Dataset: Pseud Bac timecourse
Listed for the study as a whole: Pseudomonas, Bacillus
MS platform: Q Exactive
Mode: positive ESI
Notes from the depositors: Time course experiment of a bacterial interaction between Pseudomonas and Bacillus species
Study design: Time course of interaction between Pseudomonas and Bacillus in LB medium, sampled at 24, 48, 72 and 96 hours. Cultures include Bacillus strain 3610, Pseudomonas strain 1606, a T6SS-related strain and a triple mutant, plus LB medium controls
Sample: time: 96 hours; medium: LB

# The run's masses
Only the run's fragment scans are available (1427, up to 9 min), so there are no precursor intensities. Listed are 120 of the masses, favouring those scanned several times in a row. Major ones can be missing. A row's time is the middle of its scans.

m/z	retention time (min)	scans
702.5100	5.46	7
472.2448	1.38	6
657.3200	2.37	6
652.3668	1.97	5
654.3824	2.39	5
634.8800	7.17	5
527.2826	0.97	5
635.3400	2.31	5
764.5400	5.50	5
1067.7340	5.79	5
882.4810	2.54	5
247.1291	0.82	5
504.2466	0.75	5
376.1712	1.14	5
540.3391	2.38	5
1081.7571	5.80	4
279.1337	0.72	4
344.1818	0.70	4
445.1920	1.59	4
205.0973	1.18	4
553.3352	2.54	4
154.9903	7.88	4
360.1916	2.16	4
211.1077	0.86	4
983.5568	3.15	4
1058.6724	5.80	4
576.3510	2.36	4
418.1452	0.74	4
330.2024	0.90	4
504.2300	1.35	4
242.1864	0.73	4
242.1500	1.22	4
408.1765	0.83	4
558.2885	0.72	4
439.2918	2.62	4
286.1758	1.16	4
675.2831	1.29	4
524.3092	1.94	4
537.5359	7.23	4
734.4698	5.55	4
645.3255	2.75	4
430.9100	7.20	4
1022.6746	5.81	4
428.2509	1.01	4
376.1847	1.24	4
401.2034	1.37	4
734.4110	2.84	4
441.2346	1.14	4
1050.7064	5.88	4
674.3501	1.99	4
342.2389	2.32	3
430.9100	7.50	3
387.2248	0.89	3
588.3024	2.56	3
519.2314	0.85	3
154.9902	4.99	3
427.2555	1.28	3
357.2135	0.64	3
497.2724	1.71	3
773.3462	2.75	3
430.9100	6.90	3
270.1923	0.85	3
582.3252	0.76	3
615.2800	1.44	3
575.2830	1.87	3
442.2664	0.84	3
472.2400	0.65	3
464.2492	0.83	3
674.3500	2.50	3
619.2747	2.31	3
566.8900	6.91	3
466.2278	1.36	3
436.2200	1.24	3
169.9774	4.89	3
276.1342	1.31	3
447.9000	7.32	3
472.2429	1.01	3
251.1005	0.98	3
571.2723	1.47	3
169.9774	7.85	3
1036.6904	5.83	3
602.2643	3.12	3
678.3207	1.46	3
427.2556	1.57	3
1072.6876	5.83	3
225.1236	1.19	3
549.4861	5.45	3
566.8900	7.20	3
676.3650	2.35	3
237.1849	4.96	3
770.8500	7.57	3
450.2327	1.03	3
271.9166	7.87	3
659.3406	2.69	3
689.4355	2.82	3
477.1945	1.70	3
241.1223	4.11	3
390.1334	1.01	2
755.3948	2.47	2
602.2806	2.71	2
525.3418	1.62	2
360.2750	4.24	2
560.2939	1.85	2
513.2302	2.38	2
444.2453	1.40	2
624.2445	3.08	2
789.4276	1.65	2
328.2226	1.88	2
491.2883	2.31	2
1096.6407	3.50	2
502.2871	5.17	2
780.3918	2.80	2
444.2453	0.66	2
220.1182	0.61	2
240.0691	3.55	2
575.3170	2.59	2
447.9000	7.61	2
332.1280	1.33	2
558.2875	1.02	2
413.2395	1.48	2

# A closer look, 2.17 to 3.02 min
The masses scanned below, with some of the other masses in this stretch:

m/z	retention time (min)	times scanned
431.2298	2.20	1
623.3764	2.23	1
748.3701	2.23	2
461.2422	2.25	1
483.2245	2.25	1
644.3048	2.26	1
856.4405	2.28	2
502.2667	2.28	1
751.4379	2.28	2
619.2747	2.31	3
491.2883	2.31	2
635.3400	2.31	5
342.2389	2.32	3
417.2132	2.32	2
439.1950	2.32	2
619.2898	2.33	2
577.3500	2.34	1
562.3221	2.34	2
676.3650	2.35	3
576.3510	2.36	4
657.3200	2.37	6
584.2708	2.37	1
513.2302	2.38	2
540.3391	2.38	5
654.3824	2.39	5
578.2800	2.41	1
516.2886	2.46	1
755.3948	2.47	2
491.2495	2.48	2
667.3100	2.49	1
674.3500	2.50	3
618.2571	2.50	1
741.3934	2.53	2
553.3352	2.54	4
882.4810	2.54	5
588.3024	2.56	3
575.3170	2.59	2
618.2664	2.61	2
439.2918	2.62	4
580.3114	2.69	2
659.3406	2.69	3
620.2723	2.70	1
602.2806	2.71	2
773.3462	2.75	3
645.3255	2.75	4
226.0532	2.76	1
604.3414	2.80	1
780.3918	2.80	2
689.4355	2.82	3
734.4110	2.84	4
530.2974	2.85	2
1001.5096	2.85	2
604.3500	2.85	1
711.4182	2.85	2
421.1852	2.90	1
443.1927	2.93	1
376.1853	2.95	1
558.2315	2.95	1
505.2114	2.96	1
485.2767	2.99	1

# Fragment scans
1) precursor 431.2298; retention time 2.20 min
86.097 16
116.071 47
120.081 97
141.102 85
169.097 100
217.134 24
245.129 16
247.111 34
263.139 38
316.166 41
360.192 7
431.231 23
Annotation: C22H31N4O5+; most likely C22H30N4O5 as [M+H]+. No structure assigned. Class: Polypeptides.
Structure candidates for C22H30N4O5 [M+H]+, most likely first: CC(N)C(=O)N1CCCC1C(=O)NC(Cc1ccccc1)C(=O)N1CCCC1C(=O)O (in silico) (0.22); something else (0.78)

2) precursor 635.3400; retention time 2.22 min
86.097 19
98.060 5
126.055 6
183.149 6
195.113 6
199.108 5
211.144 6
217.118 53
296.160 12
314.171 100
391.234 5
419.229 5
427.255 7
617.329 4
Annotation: Assigned product ions: 314.171 C14H24N3O5+, 296.160 C14H22N3O4+, 217.118 C9H17N2O4+, 86.097 C5H12N+. C30H47N6O9+; most likely C30H46N6O9 as [M+H]+. No structure assigned.
Structure candidates for C30H46N6O9 [M+H]+, most likely first: CC(C)CC(NC(=O)C1CCCN1C(=O)C1CCC(=O)N1)C(=O)N1CCCC1C(=O)N1CCCC1C(=O)NC(C(=O)O)C(C)O (in silico) (0.13); CCC(C)C(NC(=O)C1CCCN1C(=O)C1CCC(=O)N1)C(=O)N1CCCC1C(=O)N1CCCC1C(=O)NC(C(=O)O)C(C)O (in silico) (0.03); something else (0.84)

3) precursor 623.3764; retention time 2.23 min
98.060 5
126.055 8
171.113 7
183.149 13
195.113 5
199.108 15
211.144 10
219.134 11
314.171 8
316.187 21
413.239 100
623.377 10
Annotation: C30H51N6O8+; most likely C30H50N6O8 as [M+H]+. No structure assigned.
Structure candidates for C30H50N6O8 [M+H]+, most likely first: CCC(C)C(NC(=O)C1CCCN1)C(=O)N1CCCC1C(=O)N1CCCC1C(=O)NC(C(=O)NC(C(=O)O)C(C)C)C(C)O (in silico) (0.18); something else (0.82)

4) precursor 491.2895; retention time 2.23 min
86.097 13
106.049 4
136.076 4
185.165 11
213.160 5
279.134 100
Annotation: Fragments with one fitting formula: 86.097 C5H12N+. Tentative formulas, best first: C30H39N2O4+ 0.10.

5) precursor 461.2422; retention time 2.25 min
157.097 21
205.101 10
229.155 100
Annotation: Assigned product ions: 229.155 C11H21N2O3+, 157.097 C7H13N2O2+. Ion formula C20H37N4O6S+; adduct and structure open. Class: Carboxylic acids and derivatives.

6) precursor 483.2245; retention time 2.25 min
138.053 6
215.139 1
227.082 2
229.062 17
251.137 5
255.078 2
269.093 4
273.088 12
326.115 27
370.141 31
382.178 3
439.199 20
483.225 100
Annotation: Assigned ions: 370.141 C14H25N3NaO5S+, 326.115 C12H21N3NaO4S+. C20H36N4NaO6S+; most likely C20H36N4O6S as [M+Na]+. No structure assigned. Class: Carboxylic acids and derivatives.
Structure candidates for C20H36N4O6S [M+Na]+, most likely first: CSCCC(NC(=O)C(N)C(C)O)C(=O)N1CCCC1C(=O)NC(CC(C)C)C(=O)O (in silico) (0.06); CCC(C)C(NC(=O)C1CCCN1C(=O)C(CCSC)NC(=O)C(N)C(C)O)C(=O)O (in silico) (0.05); something else (0.89)

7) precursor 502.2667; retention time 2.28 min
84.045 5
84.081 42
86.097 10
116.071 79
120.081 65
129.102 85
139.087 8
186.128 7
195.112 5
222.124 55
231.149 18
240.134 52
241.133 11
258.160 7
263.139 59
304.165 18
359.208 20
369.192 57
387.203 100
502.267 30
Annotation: C25H36N5O6+; most likely C25H35N5O6 as [M+H]+. No structure assigned.
Structure candidates for C25H35N5O6 [M+H]+, most likely first: NCCCCC(NC(=O)C1CCC(=O)N1)C(=O)NC(Cc1ccccc1)C(=O)N1CCCC1C(=O)O (in silico) (0.20); something else (0.80)

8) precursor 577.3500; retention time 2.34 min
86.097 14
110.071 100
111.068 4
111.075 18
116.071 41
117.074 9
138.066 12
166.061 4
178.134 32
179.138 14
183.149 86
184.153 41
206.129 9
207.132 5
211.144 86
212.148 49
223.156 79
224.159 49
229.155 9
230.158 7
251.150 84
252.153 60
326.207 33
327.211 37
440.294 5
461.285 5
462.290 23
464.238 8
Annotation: Fragments with one fitting formula: 138.066 C6H8N3O+, 116.071 C5H10NO2+, 110.071 C5H8N3+, 86.097 C5H12N+.

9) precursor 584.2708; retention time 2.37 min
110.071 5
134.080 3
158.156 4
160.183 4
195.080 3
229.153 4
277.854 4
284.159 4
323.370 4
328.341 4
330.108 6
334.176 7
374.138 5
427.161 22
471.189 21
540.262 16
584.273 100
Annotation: C24H43N5NaO8S+; most likely C24H43N5O8S as [M+Na]+. No structure assigned. A better scan would help confirm this.

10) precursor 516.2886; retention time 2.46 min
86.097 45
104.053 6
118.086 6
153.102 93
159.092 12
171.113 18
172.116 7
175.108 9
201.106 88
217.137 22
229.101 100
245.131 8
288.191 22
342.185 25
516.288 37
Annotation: Fragments with one fitting formula: 171.113 C8H15N2O2+, 159.092 C10H11N2+, 153.102 C8H13N2O+, 118.086 C5H12NO2+, 86.097 C5H12N+. Tentative formulas, best first: C28H42N3O4S+ 0.30.

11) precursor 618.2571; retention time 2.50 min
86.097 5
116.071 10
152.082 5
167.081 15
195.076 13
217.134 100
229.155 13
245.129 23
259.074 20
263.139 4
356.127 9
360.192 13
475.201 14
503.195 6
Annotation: C29H40N5O8S+; most likely C29H39N5O8S as [M+H]+. No structure assigned.
Structure candidates for C29H39N5O8S [M+H]+, most likely first: CS(=O)CCC(NC(=O)C1CCC(=O)N1)C(=O)N1CCCC1C(=O)NC(Cc1ccccc1)C(=O)N1CCCC1C(=O)O (in silico) (0.14); something else (0.86)

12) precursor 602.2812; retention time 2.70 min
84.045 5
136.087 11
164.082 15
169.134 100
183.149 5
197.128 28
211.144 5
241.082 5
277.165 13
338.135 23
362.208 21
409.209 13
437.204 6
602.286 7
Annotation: Assigned ions: 197.128 C10H17N2O2+, 169.134 C9H17N2O+. C29H40N5O9+; most likely C29H39N5O9 as [M+H]+. No structure assigned.
Structure candidates for C29H39N5O9 [M+H]+, most likely first: CC(C)C(NC(=O)C1CCCN1C(=O)C(CCC(=O)O)NC(=O)C1CCC(=O)N1)C(=O)NC(Cc1ccccc1)C(=O)O (in silico) (0.20); something else (0.80)

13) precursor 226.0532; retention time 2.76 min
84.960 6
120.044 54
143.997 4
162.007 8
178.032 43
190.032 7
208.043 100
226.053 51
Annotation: C10H12NO3S+; most likely C10H11NO3S as [M+H]+. No structure assigned.
Structure candidates for C10H11NO3S [M+H]+, most likely first: OCC1N=C(c2ccccc2O)SC1O (in silico) (0.05); Oc1ccccc1C1=NC(C(O)O)CS1 (in silico) (0.04); OCC1(O)CSC(c2ccccc2O)=N1 (in silico) (0.03); something else (0.88)

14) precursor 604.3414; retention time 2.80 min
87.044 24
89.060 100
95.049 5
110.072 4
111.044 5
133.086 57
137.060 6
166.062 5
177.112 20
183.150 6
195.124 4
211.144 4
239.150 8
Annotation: Fragments with one fitting formula: 137.060 C8H9O2+, 133.086 C6H13O3+, 89.060 C4H9O2+, 87.044 C4H7O2+.

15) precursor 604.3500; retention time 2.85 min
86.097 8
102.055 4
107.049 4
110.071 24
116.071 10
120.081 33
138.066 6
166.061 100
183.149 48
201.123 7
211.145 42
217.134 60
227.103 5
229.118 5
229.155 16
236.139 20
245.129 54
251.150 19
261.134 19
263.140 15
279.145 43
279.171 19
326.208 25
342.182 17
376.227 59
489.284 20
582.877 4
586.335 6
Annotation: Fragments with one fitting formula: 138.066 C6H8N3O+, 120.081 C8H10N+, 116.071 C5H10NO2+, 110.071 C5H8N3+, 86.097 C5H12N+. Tentative formulas, best first: C34H46N5O5+ 0.10.

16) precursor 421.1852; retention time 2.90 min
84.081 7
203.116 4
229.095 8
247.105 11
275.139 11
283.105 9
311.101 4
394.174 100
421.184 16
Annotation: C21H26N4NaO4+; most likely C21H26N4O4 as [M+Na]+. No structure assigned.

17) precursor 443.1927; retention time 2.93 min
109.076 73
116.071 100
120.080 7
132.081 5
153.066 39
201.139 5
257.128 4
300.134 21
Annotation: C22H27N4O6+; most likely C22H26N4O6 as [M+H]+. No structure assigned.

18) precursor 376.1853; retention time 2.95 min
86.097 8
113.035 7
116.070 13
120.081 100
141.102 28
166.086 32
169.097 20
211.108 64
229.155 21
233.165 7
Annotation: C19H26N3O5+; most likely C19H25N3O5 as [M+H]+. No structure assigned. Class: Carboxylic acids and derivatives.
Structure candidates for C19H25N3O5 [M+H]+, most likely first: CC(C)CC1NC(=O)C(CC(=O)NC(Cc2ccccc2)C(=O)O)NC1=O (in silico) (0.22); something else (0.78)

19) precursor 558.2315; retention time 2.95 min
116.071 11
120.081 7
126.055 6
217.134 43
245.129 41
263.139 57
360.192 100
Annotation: Fragments with one fitting formula: 126.055 C6H8NO2+, 120.081 C8H10N+, 116.071 C5H10NO2+.

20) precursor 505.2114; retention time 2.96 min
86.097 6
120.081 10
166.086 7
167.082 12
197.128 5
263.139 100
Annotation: Ion formula C24H33N4O6S+; adduct and structure open.

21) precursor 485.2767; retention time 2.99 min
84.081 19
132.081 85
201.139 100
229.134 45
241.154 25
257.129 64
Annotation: Fragment formulas: 257.129 C15H17N2O2+, 201.139 C13H17N2+, 132.081 C9H10N+. C26H37N4O5+; most likely C26H36N4O5 as [M+H]+. No structure assigned.

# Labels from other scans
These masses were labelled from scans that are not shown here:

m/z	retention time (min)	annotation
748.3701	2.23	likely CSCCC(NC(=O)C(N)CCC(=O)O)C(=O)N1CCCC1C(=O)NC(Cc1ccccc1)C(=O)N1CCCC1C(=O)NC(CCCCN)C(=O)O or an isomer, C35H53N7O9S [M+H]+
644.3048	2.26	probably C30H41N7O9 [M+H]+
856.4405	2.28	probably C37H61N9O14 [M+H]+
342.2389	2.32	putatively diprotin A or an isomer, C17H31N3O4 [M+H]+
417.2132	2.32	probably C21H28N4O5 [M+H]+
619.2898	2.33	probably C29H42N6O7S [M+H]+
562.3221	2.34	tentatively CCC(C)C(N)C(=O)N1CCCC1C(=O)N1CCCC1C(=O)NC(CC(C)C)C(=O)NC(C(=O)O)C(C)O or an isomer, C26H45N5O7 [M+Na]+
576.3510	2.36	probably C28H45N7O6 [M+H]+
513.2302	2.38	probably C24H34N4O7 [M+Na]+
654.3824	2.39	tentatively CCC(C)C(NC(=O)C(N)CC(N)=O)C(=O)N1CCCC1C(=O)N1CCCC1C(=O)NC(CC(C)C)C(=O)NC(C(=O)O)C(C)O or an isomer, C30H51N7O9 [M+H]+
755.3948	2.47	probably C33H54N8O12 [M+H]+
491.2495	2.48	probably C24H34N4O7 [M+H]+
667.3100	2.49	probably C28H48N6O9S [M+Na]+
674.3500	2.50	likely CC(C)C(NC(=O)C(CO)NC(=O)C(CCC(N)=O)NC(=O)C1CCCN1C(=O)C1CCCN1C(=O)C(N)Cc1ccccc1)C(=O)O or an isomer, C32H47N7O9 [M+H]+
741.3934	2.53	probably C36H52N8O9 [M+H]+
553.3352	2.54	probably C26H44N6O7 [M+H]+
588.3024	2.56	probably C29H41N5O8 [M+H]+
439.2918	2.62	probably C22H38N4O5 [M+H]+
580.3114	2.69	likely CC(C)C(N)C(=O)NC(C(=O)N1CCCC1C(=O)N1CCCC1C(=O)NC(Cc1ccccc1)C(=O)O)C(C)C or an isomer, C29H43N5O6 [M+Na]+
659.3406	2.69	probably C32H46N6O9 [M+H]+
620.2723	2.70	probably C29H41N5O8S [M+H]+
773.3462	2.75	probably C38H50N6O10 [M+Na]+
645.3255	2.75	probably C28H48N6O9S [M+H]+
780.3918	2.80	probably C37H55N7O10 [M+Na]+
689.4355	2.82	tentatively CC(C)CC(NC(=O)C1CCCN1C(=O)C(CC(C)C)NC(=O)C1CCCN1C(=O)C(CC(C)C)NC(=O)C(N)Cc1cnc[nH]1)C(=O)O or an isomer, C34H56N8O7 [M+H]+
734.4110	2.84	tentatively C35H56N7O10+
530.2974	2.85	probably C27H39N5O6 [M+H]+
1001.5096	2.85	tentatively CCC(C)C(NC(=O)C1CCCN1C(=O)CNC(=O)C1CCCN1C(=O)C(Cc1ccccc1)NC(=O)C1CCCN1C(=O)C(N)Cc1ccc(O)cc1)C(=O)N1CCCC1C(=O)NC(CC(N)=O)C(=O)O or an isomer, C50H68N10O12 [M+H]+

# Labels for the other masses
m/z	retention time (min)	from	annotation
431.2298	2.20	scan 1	probably C22H30N4O5 [M+H]+
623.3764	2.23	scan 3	probably C30H50N6O8 [M+H]+
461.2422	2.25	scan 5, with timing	probably [M+H]+ of the molecule that gives 483.2245 (C20H36N4O6S)
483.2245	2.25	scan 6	probably C20H36N4O6S [M+Na]+
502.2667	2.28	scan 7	probably C25H35N5O6 [M+H]+
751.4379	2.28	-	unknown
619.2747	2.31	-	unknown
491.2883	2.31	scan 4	unknown
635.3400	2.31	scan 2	probably C30H46N6O9 [M+H]+
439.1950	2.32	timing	probably [M+Na]+ of the molecule that gives 417.2132 (C21H28N4O5)
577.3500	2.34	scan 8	unknown
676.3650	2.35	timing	probably [M+Na]+ of the molecule that gives 654.3824 (C30H51N7O9)
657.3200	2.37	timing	probably [M+Na]+ of the molecule that gives 635.3400 (C30H46N6O9)
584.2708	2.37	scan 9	probably C24H43N5O8S [M+Na]+
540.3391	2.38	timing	probably [M+H]+ of the molecule that gives 562.3221 (C26H45N5O7)
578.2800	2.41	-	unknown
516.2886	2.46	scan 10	unknown
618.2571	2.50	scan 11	probably C29H39N5O8S [M+H]+
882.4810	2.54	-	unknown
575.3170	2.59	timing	probably [M+Na]+ of the molecule that gives 553.3352 (C26H44N6O7)
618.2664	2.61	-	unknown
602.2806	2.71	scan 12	probably C29H39N5O9 [M+H]+
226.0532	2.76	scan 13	probably C10H11NO3S [M+H]+
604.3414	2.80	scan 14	unknown
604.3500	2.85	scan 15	unknown
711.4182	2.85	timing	probably [M+Na]+ of the molecule that gives 689.4355 (C34H56N8O7)
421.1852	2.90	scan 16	probably C21H26N4O4 [M+Na]+
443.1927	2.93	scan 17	probably C22H26N4O6 [M+H]+
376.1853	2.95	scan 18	probably C19H25N3O5 [M+H]+
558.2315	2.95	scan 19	unknown
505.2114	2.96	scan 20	C24H33N4O6S+
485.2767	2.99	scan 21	probably C26H36N4O5 [M+H]+

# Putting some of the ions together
- At 2.25 min, 2 masses probably come from one molecule, C20H36N4O6S: 483.2245 [M+Na]+ and 461.2422 [M+H]+.
- At 2.31 min, 2 masses probably come from one molecule, C30H46N6O9: 635.3400 [M+H]+ and 657.3200 [M+Na]+.
- At 2.32 min, 2 masses probably come from one molecule, C21H28N4O5: 417.2132 [M+H]+ and 439.1950 [M+Na]+.
- At 2.34 min, 2 masses probably come from one molecule, tentatively CCC(C)C(N)C(=O)N1CCCC1C(=O)N1CCCC1C(=O)NC(CC(C)C)C(=O)NC(C(=O)O)C(C)O or an isomer (C26H45N5O7): 562.3221 [M+Na]+ and 540.3391 [M+H]+.
- At 2.39 min, 2 masses probably come from one molecule, tentatively CCC(C)C(NC(=O)C(N)CC(N)=O)C(=O)N1CCCC1C(=O)N1CCCC1C(=O)NC(CC(C)C)C(=O)NC(C(=O)O)C(C)O or an isomer (C30H51N7O9): 654.3824 [M+H]+ and 676.3650 [M+Na]+.
- At 2.54 min, 2 masses probably come from one molecule, C26H44N6O7: 553.3352 [M+H]+ and 575.3170 [M+Na]+.
- At 2.82 min, 2 masses probably come from one molecule, tentatively CC(C)CC(NC(=O)C1CCCN1C(=O)C(CC(C)C)NC(=O)C1CCCN1C(=O)C(CC(C)C)NC(=O)C(N)Cc1cnc[nH]1)C(=O)O or an isomer (C34H56N8O7): 689.4355 [M+H]+ and 711.4182 [M+Na]+.